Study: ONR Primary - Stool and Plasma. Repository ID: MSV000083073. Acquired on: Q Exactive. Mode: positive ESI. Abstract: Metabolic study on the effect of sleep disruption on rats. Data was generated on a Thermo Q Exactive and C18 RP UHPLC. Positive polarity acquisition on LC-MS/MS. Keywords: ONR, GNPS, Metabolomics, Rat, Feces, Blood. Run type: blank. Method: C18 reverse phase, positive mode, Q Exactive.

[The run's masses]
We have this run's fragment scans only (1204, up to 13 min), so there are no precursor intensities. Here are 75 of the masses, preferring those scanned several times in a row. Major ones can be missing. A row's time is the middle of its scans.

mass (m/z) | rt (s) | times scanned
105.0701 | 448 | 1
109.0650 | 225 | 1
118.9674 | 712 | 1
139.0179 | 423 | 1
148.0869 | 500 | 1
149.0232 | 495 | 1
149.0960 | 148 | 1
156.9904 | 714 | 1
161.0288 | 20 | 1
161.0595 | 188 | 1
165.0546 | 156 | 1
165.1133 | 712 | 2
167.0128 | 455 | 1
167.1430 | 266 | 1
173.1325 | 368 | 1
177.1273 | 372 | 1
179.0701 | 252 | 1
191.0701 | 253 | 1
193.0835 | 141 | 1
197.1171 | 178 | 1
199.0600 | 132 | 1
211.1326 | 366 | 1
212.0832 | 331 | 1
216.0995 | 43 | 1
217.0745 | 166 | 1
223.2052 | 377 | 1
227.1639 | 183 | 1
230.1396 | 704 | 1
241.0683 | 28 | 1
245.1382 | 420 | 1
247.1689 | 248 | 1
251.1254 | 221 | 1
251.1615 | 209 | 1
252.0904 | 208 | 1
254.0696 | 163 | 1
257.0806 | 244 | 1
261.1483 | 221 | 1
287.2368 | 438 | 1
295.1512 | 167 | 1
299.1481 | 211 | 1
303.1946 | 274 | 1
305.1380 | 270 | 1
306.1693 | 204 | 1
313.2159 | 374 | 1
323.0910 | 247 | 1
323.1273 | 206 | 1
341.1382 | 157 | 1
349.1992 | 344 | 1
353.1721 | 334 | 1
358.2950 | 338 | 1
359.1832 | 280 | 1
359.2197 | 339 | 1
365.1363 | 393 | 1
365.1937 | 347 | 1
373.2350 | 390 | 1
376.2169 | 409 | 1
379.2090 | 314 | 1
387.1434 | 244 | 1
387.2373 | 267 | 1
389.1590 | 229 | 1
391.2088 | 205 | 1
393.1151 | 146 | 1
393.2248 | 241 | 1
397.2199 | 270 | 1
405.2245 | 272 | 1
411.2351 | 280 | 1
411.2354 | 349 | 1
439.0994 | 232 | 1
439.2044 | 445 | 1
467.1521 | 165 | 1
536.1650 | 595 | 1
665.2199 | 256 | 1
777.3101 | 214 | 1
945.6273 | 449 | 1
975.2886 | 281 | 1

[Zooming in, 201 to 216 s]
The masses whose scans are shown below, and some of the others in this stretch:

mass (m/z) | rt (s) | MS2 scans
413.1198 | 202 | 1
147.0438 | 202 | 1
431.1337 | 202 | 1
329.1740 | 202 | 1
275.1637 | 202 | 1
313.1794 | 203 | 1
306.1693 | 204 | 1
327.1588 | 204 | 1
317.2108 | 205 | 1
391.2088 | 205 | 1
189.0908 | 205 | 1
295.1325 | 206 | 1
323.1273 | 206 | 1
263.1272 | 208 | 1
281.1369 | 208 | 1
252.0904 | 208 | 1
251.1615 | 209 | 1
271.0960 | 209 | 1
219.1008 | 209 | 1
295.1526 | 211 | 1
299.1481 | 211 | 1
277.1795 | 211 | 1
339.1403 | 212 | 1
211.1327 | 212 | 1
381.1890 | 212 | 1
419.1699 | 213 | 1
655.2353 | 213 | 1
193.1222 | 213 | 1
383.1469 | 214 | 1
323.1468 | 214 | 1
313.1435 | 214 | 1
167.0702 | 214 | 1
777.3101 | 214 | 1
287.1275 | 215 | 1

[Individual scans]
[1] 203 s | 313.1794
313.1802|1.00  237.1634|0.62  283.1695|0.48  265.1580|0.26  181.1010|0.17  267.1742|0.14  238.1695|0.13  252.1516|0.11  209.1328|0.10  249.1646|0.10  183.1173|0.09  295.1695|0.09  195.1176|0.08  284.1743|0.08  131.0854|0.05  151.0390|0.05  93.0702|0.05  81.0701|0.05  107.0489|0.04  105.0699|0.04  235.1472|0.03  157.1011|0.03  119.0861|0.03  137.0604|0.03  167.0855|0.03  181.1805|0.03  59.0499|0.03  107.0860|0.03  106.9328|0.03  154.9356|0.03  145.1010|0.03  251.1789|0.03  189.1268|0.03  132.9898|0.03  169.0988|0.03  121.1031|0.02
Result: Assigned product ions: 283.1695 C19H23O2+, 237.1634 C18H21+. The ion is C20H25O3+. (p = 0.99)

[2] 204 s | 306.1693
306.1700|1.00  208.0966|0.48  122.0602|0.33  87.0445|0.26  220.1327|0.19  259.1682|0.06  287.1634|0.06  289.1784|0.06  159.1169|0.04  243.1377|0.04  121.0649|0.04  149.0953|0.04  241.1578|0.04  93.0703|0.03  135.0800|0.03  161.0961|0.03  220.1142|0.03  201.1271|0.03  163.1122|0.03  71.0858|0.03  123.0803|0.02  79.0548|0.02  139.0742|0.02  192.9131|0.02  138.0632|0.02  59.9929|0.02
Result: Best ion formula, uncertain: C17H24NO4+. (p = 0.83)

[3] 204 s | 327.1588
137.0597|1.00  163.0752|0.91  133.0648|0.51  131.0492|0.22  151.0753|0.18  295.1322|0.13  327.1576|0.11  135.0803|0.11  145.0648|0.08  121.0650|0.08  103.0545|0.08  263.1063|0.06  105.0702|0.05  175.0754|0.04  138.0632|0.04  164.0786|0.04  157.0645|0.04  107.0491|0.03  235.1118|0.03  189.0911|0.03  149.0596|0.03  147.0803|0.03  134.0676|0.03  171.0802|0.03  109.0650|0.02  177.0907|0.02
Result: The ion is C20H23O4+. (p = 1.00)

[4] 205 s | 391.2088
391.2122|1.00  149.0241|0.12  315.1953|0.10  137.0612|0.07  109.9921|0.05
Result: Fragments: 315.1953 C20H27O3+, 149.0241 C8H5O3+. The ion is C20H32NaO6+. (p = 0.96)

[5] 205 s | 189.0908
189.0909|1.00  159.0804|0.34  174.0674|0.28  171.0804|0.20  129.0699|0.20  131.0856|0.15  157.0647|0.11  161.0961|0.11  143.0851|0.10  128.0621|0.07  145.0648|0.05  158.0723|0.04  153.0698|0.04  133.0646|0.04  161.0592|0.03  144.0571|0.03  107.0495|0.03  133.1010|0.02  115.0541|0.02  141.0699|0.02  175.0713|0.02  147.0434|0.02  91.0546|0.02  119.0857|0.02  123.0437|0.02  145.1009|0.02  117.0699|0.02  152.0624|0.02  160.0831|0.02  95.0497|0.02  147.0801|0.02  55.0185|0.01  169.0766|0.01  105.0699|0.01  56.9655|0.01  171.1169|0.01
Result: Assigned product ions: 171.0804 C12H11O+, 161.0961 C11H13O+, 159.0804 C11H11O+, 157.0647 C11H9O+, 131.0856 C10H11+, 129.0699 C10H9+. The ion is C12H13O2+. (p = 1.00)

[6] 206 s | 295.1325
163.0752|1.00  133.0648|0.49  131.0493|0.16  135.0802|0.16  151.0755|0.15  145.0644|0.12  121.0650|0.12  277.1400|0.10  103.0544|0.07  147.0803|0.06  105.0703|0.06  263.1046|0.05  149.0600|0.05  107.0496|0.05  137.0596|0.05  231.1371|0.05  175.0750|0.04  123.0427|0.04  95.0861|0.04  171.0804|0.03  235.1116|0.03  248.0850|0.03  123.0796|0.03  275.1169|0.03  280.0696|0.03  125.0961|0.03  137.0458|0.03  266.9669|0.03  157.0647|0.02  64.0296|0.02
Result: Assigned ions: 163.0752 C10H11O2+, 135.0802 C9H11O+, 133.0648 C9H9O+, 131.0493 C9H7O+. The ion is C19H19O3+. (p = 0.99)

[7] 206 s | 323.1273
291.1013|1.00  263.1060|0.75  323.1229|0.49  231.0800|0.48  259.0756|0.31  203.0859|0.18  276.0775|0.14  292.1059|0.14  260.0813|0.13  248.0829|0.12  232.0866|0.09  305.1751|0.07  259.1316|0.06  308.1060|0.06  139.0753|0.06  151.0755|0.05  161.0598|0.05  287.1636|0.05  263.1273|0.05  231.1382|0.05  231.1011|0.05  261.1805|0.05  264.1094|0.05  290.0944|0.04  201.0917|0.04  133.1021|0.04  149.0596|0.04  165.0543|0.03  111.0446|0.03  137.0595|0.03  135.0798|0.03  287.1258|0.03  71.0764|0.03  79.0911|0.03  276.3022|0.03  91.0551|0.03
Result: Precursor loses CH4O to 291.1013, C2H4O2 to 263.1060. Assigned ions: 259.0756 C18H11O2+, 231.0800 C17H11O+, 203.0859 C16H11+, 139.0753 C8H11O2+. The ion is C20H19O4+.

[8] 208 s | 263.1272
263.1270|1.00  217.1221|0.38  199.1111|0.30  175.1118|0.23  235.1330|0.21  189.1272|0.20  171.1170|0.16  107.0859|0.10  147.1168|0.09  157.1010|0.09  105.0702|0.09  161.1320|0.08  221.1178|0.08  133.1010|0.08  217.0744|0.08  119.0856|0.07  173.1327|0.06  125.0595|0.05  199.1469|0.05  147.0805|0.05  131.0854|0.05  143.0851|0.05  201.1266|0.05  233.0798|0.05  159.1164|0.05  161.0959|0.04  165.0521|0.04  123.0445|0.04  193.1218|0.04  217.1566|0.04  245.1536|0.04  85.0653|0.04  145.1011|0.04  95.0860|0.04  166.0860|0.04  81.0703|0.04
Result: The ion is C15H19O4+. (p = 1.00)

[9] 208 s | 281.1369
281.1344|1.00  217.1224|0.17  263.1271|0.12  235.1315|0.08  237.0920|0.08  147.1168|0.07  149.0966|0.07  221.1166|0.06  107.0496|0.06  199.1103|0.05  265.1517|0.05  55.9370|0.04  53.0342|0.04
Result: Precursor loses H2O to 263.1271, CH2O2 to 235.1315, C2H4O2 to 221.1166, CH2O2 + H2O to 217.1224. Small ions: 149.0966 C10H13O+, 147.1168 C11H15+, 107.0496 C7H7O+.

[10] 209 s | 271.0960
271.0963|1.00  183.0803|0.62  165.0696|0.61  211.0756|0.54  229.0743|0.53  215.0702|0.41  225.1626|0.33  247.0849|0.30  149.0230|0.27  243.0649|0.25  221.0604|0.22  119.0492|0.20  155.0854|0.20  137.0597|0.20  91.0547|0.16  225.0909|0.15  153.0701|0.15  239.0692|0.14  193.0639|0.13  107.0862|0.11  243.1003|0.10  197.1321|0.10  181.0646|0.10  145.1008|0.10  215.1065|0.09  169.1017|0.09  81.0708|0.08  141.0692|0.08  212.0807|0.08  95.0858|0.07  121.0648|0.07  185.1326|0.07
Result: The ion is C16H15O4+. (p = 0.98)

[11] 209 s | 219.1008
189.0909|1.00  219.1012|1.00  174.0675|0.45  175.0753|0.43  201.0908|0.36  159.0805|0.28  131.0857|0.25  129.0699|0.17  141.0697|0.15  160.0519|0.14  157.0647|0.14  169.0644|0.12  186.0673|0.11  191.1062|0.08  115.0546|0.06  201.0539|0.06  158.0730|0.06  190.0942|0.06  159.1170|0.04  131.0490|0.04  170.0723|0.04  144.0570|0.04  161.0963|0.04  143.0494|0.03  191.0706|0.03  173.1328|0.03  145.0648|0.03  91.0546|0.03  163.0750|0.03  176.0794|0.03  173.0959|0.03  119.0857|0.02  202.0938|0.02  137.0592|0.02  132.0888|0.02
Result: The ion is C13H15O3+. (p = 1.00)

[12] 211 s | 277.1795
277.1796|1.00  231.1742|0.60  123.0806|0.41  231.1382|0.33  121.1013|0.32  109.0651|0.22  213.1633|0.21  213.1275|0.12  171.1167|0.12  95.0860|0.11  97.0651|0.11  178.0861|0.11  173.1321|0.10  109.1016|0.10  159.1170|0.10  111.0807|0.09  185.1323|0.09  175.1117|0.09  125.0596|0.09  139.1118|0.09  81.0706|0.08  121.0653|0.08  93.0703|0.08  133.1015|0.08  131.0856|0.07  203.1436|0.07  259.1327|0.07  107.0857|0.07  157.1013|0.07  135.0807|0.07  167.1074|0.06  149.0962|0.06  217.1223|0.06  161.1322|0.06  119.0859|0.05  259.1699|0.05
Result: Ion C17H25O3+, likely [M+H]+ of C17H24O3; structure open. (p = 0.94).
Candidates for C17H24O3 [M+H]+, with the chance of each: 13-Keto-8(14)-Podocarpen-18-oic acid, CC1(C(=O)O)CCCC2(C)C3CCC(=O)C=C3CCC12, p=35%; CC1(C(=O)O)CCC2C(CCC3=CC(=O)CCC32C)C1, p=4%; CC(C)=C1CC(C)(C(=O)O)C23CCCC12CC(=O)CC3, p=3%; something else, p=58%

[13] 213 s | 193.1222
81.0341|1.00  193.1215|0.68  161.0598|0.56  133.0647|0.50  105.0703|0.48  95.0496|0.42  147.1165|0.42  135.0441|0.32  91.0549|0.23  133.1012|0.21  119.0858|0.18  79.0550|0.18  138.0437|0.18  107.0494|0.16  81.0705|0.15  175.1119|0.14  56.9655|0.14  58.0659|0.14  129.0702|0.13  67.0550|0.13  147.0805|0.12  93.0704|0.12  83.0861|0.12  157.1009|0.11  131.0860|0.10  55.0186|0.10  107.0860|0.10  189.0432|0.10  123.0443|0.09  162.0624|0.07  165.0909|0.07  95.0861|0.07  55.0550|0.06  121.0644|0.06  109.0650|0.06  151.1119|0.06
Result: Fragments: 133.0647 C9H9O+, 81.0341 C5H5O+. The ion is C12H17O2+. (p = 0.99)

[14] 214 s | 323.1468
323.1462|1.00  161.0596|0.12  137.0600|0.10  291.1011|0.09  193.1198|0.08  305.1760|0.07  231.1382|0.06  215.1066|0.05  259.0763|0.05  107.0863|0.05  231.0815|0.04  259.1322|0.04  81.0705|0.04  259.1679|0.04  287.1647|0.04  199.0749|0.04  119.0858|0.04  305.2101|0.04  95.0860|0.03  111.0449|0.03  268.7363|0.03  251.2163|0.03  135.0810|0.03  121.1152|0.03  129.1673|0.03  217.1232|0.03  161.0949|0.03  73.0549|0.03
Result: Precursor loses CH2O2 + H2O to 259.1322, C6H10O5 to 161.0949. Best ion formula, uncertain: C15H24NaO6+. This spectrum alone may not be enough to confirm it. (p = 0.59)

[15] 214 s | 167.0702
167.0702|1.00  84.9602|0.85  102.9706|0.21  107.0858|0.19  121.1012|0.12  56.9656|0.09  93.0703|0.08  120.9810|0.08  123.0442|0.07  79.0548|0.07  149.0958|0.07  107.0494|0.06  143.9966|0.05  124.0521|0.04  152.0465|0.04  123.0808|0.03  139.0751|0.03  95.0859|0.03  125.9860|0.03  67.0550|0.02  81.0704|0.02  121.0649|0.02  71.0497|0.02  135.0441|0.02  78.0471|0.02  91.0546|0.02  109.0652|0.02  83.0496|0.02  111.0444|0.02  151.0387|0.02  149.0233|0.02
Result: The ion is C9H11O3+.

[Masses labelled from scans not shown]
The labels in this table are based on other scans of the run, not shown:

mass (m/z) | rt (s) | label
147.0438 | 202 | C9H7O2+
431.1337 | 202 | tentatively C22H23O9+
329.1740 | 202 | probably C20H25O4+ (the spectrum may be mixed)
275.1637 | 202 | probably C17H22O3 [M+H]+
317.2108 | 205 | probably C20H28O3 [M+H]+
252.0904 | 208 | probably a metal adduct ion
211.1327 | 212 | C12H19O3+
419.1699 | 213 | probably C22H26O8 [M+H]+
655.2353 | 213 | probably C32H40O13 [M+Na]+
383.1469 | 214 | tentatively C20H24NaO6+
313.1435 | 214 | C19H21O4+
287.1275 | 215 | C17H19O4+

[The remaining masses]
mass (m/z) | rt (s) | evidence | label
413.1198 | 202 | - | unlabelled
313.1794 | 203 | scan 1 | C20H25O3+
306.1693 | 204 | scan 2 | tentatively C17H24NO4+
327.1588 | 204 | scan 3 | C20H23O4+
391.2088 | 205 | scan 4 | C20H32NaO6+
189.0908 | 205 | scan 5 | C12H13O2+
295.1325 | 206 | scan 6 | C19H19O3+
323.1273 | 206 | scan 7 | probably C20H19O4+
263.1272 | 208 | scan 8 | C15H19O4+
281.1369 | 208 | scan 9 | unlabelled
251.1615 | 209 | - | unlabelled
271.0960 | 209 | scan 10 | C16H15O4+
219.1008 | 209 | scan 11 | C13H15O3+
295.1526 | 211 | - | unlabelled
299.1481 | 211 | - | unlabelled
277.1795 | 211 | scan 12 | probably C17H24O3 [M+H]+
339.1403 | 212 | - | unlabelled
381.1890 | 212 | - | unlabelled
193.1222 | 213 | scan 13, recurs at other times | C12H17O2+ (perhaps background, or a peak's tail)
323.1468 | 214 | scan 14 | tentatively C15H24NaO6+
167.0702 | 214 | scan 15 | probably C9H11O3+
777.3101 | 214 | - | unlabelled